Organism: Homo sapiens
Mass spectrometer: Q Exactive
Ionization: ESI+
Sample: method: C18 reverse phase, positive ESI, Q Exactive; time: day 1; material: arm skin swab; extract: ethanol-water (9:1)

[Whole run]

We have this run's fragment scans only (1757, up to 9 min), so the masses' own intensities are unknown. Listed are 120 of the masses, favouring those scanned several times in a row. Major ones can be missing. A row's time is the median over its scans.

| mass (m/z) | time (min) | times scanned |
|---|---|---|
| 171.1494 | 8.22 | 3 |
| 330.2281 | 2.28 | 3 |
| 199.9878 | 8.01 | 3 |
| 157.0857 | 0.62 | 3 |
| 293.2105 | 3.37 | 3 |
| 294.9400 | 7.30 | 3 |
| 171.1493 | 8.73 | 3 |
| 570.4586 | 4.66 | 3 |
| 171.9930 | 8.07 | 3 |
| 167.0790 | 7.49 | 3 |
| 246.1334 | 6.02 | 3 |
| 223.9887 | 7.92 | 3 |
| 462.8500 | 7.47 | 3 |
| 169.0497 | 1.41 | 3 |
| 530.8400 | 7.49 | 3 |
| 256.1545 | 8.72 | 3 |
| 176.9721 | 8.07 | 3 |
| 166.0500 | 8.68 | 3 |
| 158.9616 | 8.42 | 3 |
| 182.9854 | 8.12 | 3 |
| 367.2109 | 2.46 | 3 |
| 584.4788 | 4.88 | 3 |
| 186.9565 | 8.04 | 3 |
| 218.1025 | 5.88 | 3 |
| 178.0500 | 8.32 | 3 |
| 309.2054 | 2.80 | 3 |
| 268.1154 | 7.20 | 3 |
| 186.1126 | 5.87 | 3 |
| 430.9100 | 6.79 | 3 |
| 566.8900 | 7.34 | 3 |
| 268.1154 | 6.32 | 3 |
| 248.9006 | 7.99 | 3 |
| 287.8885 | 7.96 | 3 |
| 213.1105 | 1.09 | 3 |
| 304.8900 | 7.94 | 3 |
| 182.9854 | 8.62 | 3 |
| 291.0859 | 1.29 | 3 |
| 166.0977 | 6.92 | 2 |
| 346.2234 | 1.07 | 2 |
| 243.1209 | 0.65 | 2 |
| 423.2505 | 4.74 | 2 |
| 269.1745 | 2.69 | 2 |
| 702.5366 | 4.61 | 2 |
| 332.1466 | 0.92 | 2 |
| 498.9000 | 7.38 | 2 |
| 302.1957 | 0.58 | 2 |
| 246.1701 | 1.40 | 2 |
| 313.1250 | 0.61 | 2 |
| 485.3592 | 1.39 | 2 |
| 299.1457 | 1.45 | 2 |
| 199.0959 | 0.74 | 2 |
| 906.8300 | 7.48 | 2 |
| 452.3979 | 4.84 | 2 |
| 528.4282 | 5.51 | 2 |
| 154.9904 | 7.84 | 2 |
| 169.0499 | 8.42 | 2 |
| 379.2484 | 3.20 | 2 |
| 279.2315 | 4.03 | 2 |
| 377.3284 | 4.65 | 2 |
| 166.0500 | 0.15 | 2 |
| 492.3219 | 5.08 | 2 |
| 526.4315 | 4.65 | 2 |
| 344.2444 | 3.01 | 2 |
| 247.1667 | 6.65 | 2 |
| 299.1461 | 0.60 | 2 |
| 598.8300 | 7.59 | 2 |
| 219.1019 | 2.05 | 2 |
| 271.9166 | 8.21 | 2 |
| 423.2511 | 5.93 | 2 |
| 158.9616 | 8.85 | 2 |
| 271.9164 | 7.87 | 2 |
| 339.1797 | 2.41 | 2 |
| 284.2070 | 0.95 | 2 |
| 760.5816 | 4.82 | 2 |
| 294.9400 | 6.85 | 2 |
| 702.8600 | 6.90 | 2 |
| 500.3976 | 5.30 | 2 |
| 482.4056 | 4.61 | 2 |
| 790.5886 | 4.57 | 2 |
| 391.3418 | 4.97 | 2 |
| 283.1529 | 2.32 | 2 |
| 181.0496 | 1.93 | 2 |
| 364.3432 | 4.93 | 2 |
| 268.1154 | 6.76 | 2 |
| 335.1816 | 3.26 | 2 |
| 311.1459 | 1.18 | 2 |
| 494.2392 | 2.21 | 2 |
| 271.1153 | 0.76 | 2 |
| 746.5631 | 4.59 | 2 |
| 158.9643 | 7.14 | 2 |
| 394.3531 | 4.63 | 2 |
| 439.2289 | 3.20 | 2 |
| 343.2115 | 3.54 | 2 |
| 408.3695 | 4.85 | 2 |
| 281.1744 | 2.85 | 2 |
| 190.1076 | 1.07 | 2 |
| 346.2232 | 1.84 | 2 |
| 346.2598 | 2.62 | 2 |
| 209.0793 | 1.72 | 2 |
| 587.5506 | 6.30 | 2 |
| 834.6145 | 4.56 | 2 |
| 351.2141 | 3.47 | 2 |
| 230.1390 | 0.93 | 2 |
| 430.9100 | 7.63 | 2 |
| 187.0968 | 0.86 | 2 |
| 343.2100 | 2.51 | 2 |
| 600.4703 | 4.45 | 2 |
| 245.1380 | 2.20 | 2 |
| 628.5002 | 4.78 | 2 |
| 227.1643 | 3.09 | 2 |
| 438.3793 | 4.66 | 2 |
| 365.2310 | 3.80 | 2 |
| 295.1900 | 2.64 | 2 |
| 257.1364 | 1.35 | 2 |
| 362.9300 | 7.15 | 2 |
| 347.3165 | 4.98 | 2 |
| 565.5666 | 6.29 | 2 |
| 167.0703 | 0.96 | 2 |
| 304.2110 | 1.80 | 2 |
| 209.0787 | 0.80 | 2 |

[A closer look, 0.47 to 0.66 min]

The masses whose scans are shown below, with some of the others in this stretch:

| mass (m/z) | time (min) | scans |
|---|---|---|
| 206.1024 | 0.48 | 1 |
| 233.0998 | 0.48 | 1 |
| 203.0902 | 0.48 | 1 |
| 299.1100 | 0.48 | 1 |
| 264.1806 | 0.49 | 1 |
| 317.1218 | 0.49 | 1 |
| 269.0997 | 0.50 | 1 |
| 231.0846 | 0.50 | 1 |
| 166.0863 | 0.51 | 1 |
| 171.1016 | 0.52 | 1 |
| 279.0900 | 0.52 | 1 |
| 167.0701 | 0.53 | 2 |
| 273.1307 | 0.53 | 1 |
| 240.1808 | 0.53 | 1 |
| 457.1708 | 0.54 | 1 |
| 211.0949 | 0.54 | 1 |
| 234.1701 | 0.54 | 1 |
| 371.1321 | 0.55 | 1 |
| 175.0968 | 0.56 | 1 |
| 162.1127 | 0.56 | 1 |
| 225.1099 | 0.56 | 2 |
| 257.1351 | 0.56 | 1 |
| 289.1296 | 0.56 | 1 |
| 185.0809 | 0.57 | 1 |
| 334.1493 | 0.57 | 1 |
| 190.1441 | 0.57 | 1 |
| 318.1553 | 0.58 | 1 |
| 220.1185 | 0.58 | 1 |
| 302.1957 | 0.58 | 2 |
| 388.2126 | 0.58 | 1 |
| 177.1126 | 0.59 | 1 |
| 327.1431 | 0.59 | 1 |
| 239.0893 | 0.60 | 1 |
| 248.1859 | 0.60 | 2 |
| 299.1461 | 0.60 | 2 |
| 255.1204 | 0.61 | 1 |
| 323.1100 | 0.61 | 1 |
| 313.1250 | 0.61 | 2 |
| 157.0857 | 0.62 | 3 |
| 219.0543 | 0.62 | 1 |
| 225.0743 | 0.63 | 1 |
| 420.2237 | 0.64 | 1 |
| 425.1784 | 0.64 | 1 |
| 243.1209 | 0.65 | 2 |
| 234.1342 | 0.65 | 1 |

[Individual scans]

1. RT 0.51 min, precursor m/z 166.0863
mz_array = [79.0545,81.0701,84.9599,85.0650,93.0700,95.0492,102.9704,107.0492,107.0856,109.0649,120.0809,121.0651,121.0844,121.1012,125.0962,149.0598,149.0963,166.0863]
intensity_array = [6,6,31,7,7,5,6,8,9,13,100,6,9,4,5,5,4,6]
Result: Likely Phenylalanine, NC(Cc1ccccc1)C(=O)O (C9H11NO2, [M+H]+). Estimated probability 0.80.
Possible structures for C9H11NO2 [M+H]+ (probability): Phenylalanine, NC(Cc1ccccc1)C(=O)O: 80% | other: 20%
Peak assignments: m/z 166.0863 C9H12NO2+ (precursor) | m/z 149.0598 C9H9O2+ (NH3 lost) | m/z 121.0651 C8H9O+ (CH3NO lost) | m/z 120.0809 C8H10N+ phenylalanine immonium | m/z 109.0649 C7H9O+ (C2H3NO lost) | m/z 107.0856 C8H11+ (CHNO2 lost) | m/z 107.0492 C7H7O+ (C2H5NO lost) | m/z 95.0492 C6H7O+ (C3H5NO lost) | m/z 93.0700 C7H9+ from *Cc1ccccc1 | m/z 85.0650 C5H9O+ (C4H3NO lost) | m/z 81.0701 C6H9+ (C3H3NO2 lost) | m/z 79.0545 C6H7+ from *c1ccccc1

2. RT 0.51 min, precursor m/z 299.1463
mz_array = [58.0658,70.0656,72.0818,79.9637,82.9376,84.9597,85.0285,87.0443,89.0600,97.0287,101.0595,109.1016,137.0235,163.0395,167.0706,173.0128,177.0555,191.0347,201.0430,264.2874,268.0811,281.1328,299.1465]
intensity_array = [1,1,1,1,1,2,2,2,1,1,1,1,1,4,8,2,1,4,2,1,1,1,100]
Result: Fragments with one fitting formula: 109.1016 C8H13+, 89.0600 C4H9O2+, 87.0443 C4H7O2+, 85.0285 C4H5O2+, 72.0818 C4H10N+, 70.0656 C4H8N+, 58.0658 C3H8N+. Possible markers: 89.0600 (polyethylene glycol unit).

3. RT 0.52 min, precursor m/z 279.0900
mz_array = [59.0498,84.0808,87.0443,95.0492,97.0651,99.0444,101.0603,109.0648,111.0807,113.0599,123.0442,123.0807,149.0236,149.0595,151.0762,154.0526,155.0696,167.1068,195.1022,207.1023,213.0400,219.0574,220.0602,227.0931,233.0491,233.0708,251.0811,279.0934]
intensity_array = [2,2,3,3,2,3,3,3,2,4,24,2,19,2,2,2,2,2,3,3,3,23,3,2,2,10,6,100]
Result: Fragments with one fitting formula: 101.0603 C5H9O2+, 87.0443 C4H7O2+, 84.0808 C5H10N+, 59.0498 C3H7O+.

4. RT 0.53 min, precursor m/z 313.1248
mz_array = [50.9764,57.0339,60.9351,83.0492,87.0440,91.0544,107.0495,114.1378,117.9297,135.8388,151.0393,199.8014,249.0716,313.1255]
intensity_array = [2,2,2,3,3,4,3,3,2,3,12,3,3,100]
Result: Fragments with one fitting formula: 91.0544 C7H7+, 87.0440 C4H7O2+, 57.0339 C3H5O+. Possible markers: 91.0544 (benzyl or tropylium).

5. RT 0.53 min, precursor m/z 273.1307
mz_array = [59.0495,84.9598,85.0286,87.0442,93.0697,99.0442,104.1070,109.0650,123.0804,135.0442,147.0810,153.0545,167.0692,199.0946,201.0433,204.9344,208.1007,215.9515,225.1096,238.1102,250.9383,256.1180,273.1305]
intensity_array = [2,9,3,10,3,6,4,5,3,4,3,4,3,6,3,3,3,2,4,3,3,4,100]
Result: Likely formula C11H22O6 ([M+Na]+, ion C11H22NaO6+). This scan alone may not settle the call. Estimated probability 0.79.
Peak assignments: m/z 273.1305 C11H22NaO6+ (precursor) | m/z 225.1096 C10H18NaO4+ (CH4O2 lost) | m/z 199.0946 C8H16NaO4+ (C3H6O2 lost) | m/z 167.0692 C7H12NaO3+ | m/z 153.0545 C8H9O3+ | m/z 147.0810 C10H11O+ | m/z 135.0442 C8H7O2+ | m/z 109.0650 C7H9O+ | m/z 99.0442 C5H7O2+ | m/z 93.0697 C7H9+ | m/z 87.0442 C4H7O2+ | m/z 85.0286 C4H5O2+ | m/z 59.0495 C3H7O+

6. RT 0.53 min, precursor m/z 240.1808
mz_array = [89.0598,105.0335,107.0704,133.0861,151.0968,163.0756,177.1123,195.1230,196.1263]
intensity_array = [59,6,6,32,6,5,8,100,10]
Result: Likely 3,6,9,12-Tetraoxatetradecan-1-ol, CCOCCOCCOCCOCCO (C10H22O5, [M+NH4]+). Estimated probability 0.73.
Possible structures for C10H22O5 [M+NH4]+ (probability): 3,6,9,12-Tetraoxatetradecan-1-ol, CCOCCOCCOCCOCCO: 73% | other: 27%
Peak assignments: m/z 195.1230 C8H19O5+ (C2H7N lost) | m/z 177.1123 C8H17O4+ | m/z 151.0968 C6H15O4+ from *OCCOCCOCCO | m/z 107.0704 C4H11O3+ from *OCCOCCO | m/z 89.0598 C4H9O2+

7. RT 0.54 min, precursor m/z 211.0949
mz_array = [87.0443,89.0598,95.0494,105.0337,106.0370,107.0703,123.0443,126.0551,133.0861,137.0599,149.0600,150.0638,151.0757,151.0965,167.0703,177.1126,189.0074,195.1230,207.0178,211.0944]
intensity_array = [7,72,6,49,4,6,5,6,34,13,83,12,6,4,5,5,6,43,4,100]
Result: Fragments with one fitting formula: 107.0703 C4H11O3+, 89.0598 C4H9O2+, 87.0443 C4H7O2+. Possible markers: 89.0598 (polyethylene glycol unit).

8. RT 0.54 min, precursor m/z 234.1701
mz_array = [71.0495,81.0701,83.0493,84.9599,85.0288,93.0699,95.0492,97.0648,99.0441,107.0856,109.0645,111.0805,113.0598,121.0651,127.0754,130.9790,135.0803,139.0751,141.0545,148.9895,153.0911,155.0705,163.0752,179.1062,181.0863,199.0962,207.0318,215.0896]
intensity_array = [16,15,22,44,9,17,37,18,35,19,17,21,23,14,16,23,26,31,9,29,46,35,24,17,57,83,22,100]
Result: Likely formula C11H20O4 ([M+NH4]+, ion C11H24NO4+).

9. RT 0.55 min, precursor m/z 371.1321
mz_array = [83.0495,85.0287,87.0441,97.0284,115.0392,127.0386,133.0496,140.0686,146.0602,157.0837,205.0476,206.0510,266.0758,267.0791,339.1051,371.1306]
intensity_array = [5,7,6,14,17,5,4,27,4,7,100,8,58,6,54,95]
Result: Precursor loses CH4O to 339.1051. Fragments with one fitting formula: 115.0392 C5H7O3+, 87.0441 C4H7O2+, 85.0287 C4H5O2+.

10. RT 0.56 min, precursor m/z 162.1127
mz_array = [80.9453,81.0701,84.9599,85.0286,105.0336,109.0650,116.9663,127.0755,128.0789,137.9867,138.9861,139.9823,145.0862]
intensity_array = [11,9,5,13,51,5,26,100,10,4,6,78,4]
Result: Likely formula C7H12O3 ([M+NH4]+, ion C7H16NO3+). Much of the strong signal is not assigned to this ion.

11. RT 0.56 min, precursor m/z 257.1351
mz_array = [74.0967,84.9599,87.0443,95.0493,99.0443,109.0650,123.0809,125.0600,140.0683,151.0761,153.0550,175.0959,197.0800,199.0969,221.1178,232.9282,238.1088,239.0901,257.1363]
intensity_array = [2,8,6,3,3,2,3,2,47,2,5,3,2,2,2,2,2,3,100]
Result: Tentative composition C11H22NaO5+. This ion alone may not settle the call.

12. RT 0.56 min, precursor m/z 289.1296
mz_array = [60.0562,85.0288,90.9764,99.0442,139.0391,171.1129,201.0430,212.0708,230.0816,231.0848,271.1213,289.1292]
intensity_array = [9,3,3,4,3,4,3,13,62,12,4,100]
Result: Tentative composition C14H17N4O3+. This scan alone may not settle the call. Estimated probability 0.89.
Peak assignments: m/z 289.1292 C14H17N4O3+ (precursor) | m/z 230.0816 C13H12NO3+ (CH5N3 lost) | m/z 212.0708 C13H10NO2+ (CH7N3O lost) | m/z 139.0391 C7H7O3+ | m/z 99.0442 C5H7O2+ | m/z 85.0288 C4H5O2+

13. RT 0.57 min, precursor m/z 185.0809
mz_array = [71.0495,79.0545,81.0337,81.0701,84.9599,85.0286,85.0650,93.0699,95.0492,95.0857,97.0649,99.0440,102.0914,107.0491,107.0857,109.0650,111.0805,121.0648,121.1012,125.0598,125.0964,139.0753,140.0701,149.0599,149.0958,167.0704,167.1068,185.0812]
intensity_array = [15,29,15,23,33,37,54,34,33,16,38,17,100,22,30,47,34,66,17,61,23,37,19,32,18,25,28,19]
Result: Ion formula C9H13O4+; adduct and structure open. Estimated probability 0.99.
Peak assignments: m/z 185.0812 C9H13O4+ (precursor) | m/z 167.0704 C9H11O3+ (H2O lost) | m/z 149.0599 C9H9O2+ (2 H2O lost) | m/z 139.0753 C8H11O2+ (CH2O2 lost) | m/z 125.0598 C7H9O2+ (C2H4O2 lost) | m/z 121.0648 C8H9O+ (CH2O2 + H2O lost) | m/z 111.0805 C7H11O+ (C2H2O3 lost) | m/z 109.0650 C7H9O+ (C2H4O3 lost) | m/z 107.0857 C8H11+ (CH2O4 lost) | m/z 107.0491 C7H7O+ (C2H6O3 lost) | m/z 99.0440 C5H7O2+ (C4H6O2 lost) | m/z 97.0649 C6H9O+ (C3H4O3 lost) | m/z 95.0857 C7H11+ (C2H2O4 lost) | m/z 95.0492 C6H7O+ (C3H6O3 lost) | m/z 93.0699 C7H9+ (C2H4O4 lost) | m/z 85.0650 C5H9O+ | m/z 85.0286 C4H5O2+ | m/z 81.0701 C6H9+ | m/z 81.0337 C5H5O+ | m/z 79.0545 C6H7+ | m/z 71.0495 C4H7O+

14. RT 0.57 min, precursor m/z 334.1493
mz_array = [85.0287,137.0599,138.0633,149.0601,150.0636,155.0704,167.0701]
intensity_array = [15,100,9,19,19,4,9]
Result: Likely 2-Hydroxy-4-(2-hydroxyethyl)phenyl-beta-D-glucopyranoside, OCCc1ccc(OC2OC(CO)C(O)C(O)C2O)c(O)c1 or a close isomer (C14H20O8, [M+NH4]+). Estimated probability 0.79. Likely class: Organooxygen compounds.
Peak assignments: m/z 167.0701 C9H11O3+ | m/z 155.0704 C8H11O3+ | m/z 149.0601 C9H9O2+ | m/z 137.0599 C8H9O2+ | m/z 85.0287 C4H5O2+

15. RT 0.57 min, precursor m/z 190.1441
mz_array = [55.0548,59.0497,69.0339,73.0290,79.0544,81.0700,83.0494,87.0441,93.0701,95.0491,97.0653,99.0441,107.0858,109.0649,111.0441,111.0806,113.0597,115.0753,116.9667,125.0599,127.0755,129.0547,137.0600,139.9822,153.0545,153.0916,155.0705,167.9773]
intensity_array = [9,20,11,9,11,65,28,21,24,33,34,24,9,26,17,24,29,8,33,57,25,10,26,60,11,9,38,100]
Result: Likely formula C9H16O3 ([M+NH4]+, ion C9H20NO3+). Estimated probability 0.90.
Peak assignments: m/z 127.0755 C7H11O2+ | m/z 115.0753 C6H11O2+ (C3H9NO lost) | m/z 113.0597 C6H9O2+ | m/z 111.0806 C7H11O+ | m/z 109.0649 C7H9O+ | m/z 107.0858 C8H11+ | m/z 99.0441 C5H7O2+ | m/z 97.0653 C6H9O+ | m/z 95.0491 C6H7O+ | m/z 93.0701 C7H9+ | m/z 87.0441 C4H7O2+ | m/z 83.0494 C5H7O+ | m/z 81.0700 C6H9+ | m/z 79.0544 C6H7+ | m/z 73.0290 C3H5O2+ | m/z 69.0339 C4H5O+ | m/z 59.0497 C3H7O+ | m/z 55.0548 C4H7+

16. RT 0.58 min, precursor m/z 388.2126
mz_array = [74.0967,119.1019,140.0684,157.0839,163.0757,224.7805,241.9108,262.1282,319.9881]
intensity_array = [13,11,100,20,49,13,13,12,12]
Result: Tentative composition C22H30NO5+. This scan alone may not settle the call. Much of the strong signal is not assigned to this ion.

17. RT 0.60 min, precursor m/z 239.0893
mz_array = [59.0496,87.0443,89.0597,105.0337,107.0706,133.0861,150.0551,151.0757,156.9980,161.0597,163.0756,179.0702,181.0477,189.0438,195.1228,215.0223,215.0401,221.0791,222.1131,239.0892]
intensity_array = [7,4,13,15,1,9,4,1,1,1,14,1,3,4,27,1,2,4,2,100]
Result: Tentative composition C10H16NaO5+. This scan alone may not settle the call. Estimated probability 0.76.
Peak assignments: m/z 239.0892 C10H16NaO5+ (precursor) | m/z 221.0791 C10H14NaO4+ (H2O lost) | m/z 181.0477 C7H10NaO4+ (C3H6O lost) | m/z 179.0702 C10H11O3+ | m/z 163.0756 C10H11O2+ | m/z 161.0597 C10H9O2+ | m/z 151.0757 C9H11O2+ | m/z 133.0861 C6H13O3+ | m/z 107.0706 C4H11O3+ | m/z 105.0337 C7H5O+ | m/z 89.0597 C4H9O2+ | m/z 87.0443 C4H7O2+ | m/z 59.0496 C3H7O+

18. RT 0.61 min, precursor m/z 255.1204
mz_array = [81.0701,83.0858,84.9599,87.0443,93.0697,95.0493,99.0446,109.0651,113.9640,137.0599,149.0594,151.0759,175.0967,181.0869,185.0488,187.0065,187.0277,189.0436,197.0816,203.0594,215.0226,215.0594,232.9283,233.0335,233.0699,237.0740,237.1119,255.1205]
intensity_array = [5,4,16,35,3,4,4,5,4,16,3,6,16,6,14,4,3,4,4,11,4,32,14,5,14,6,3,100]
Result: Tentative composition C11H20NaO5+.

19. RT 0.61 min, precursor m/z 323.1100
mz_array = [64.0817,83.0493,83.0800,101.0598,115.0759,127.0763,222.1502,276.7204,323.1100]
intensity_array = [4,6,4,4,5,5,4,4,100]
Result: [M+Na]+ of C14H20O7; a weak lead is Salidroside, OCC1OC(OCCc2ccc(O)cc2)C(O)C(O)C1O or something close to it. This ion alone may not settle the call. Estimated probability 0.66.
Peak assignments: m/z 323.1100 C14H20NaO7+ (precursor) | m/z 127.0763 C7H11O2+ | m/z 115.0759 C6H11O2+ | m/z 101.0598 C5H9O2+ | m/z 83.0493 C5H7O+

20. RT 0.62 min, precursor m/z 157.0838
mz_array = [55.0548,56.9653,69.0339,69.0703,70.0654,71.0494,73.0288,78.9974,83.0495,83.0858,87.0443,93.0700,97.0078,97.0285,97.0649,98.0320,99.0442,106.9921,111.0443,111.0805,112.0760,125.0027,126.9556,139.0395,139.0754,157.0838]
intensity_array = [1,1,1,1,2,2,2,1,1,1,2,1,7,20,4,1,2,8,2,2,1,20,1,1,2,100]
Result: Tentative composition C6H14NaO3+.

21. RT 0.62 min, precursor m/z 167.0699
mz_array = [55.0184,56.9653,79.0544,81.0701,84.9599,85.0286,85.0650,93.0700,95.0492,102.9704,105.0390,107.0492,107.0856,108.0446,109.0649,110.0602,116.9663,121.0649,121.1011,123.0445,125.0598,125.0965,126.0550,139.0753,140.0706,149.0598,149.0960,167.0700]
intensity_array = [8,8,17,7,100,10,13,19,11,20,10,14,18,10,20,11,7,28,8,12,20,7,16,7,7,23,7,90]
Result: Ion formula C9H11O3+; adduct and structure open. Estimated probability 0.99.
Peak assignments: m/z 167.0700 C9H11O3+ (precursor) | m/z 149.0598 C9H9O2+ (H2O lost) | m/z 139.0753 C8H11O2+ (CO lost) | m/z 125.0598 C7H9O2+ (C2H2O lost) | m/z 123.0445 C7H7O2+ (C2H4O lost) | m/z 121.0649 C8H9O+ (CH2O2 lost) | m/z 109.0649 C7H9O+ (C2H2O2 lost) | m/z 107.0492 C7H7O+ (C2H4O2 lost) | m/z 95.0492 C6H7O+ (C3H4O2 lost) | m/z 93.0700 C7H9+ (C2H2O3 lost) | m/z 85.0650 C5H9O+ (C4H2O2 lost) | m/z 85.0286 C4H5O2+ (C5H6O lost) | m/z 81.0701 C6H9+ (C3H2O3 lost) | m/z 79.0544 C6H7+ (C3H4O3 lost) | m/z 55.0184 C3H3O+

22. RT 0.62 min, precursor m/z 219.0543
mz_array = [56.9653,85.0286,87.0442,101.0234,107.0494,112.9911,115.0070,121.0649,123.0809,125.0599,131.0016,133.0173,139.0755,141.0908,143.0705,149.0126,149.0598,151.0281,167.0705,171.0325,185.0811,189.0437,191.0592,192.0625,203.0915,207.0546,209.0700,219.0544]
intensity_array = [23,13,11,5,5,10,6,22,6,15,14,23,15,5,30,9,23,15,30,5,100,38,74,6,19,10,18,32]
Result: Probably not a sample metabolite as such: calcium adduct ion, CaC7H15O5+. This scan alone may not settle the call. Estimated probability 0.95.

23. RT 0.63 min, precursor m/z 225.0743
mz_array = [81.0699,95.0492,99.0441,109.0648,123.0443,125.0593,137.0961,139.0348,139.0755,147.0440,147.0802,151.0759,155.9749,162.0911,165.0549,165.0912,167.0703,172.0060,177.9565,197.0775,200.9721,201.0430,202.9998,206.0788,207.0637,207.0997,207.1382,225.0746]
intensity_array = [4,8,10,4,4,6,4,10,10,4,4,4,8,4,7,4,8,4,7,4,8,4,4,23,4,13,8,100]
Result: Tentative composition C9H14NaO5+. This scan alone may not settle the call.

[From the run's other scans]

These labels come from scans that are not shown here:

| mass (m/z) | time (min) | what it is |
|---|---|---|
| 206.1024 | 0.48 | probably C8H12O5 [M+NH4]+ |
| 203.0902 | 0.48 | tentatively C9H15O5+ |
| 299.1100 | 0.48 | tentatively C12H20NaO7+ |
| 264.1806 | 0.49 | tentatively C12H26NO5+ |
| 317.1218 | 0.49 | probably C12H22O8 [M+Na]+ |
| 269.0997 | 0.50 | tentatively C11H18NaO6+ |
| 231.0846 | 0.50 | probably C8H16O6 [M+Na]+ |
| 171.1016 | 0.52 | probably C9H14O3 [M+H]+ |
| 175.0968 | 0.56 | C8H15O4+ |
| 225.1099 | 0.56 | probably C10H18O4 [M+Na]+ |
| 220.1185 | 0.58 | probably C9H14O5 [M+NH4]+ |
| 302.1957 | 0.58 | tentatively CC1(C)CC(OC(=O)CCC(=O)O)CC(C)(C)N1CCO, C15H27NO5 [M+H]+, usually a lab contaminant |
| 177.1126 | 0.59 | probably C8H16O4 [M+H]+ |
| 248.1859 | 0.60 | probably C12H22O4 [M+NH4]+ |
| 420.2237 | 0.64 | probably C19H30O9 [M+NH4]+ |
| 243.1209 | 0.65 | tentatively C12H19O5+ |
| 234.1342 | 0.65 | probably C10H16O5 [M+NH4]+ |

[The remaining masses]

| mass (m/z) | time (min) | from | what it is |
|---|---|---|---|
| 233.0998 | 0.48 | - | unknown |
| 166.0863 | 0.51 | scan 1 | likely Phenylalanine, C9H11NO2 [M+H]+ |
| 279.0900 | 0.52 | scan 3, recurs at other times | unknown (perhaps background, or a peak's tail) |
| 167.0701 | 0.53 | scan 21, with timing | probably [M+H-2H2O]+ of the molecule that gives 220.1185 (C9H14O5) |
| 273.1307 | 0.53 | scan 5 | probably C11H22O6 [M+Na]+ |
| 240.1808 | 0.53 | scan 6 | likely 3,6,9,12-Tetraoxatetradecan-1-ol, C10H22O5 [M+NH4]+, usually a lab contaminant |
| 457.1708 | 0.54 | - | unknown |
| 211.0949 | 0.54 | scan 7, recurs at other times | unknown (perhaps background, or a peak's tail) |
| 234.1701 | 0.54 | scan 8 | probably C11H20O4 [M+NH4]+ |
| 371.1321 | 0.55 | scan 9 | unknown |
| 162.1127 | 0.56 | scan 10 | probably C7H12O3 [M+NH4]+ (the spectrum may be mixed) |
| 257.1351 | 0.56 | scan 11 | tentatively C11H22NaO5+ |
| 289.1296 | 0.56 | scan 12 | tentatively C14H17N4O3+ |
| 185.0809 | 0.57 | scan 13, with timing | probably [M+H-H2O]+ of the molecule that gives 220.1185 (C9H14O5) |
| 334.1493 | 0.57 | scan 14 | likely 2-Hydroxy-4-(2-hydroxyethyl)phenyl-beta-D-glucopyranoside or an isomer, C14H20O8 [M+NH4]+ |
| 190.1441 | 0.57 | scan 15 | probably C9H16O3 [M+NH4]+ |
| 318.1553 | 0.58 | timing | probably [M+NH4]+ of the molecule that gives 323.1100 (tentatively Salidroside or an isomer) |
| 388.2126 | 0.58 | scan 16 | tentatively C22H30NO5+ (the spectrum may be mixed) |
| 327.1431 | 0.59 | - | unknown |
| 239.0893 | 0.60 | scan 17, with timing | probably [M+Na]+ of the molecule that gives 234.1342 (C10H16O5) |
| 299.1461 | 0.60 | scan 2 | unknown |
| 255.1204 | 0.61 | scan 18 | tentatively C11H20NaO5+ |
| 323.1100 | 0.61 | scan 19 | tentatively Salidroside or an isomer, C14H20O7 [M+Na]+ |
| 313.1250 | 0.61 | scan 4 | unknown |
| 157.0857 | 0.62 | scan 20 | tentatively C6H14NaO3+ |
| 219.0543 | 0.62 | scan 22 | probably a calcium adduct ion |
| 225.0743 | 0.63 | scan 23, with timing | probably [M+Na]+ of the molecule that gives 220.1185 (C9H14O5) |
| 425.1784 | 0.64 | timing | probably [M+Na]+ of the molecule that gives 420.2237 (C19H30O9) |

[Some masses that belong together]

- At 0.58 min, 4 masses probably come from one molecule, C9H14O5: 220.1185 [M+NH4]+, 225.0743 [M+Na]+, 185.0809 [M+H-H2O]+ and 167.0701 [M+H-2H2O]+.
- At 0.61 min, 2 masses probably come from one molecule, tentatively Salidroside or an isomer (C14H20O7): 323.1100 [M+Na]+ and 318.1553 [M+NH4]+.
- At 0.64 min, 2 masses probably come from one molecule, C19H30O9: 420.2237 [M+NH4]+ and 425.1784 [M+Na]+.
- At 0.65 min, 2 masses probably come from one molecule, C10H16O5: 234.1342 [M+NH4]+ and 239.0893 [M+Na]+.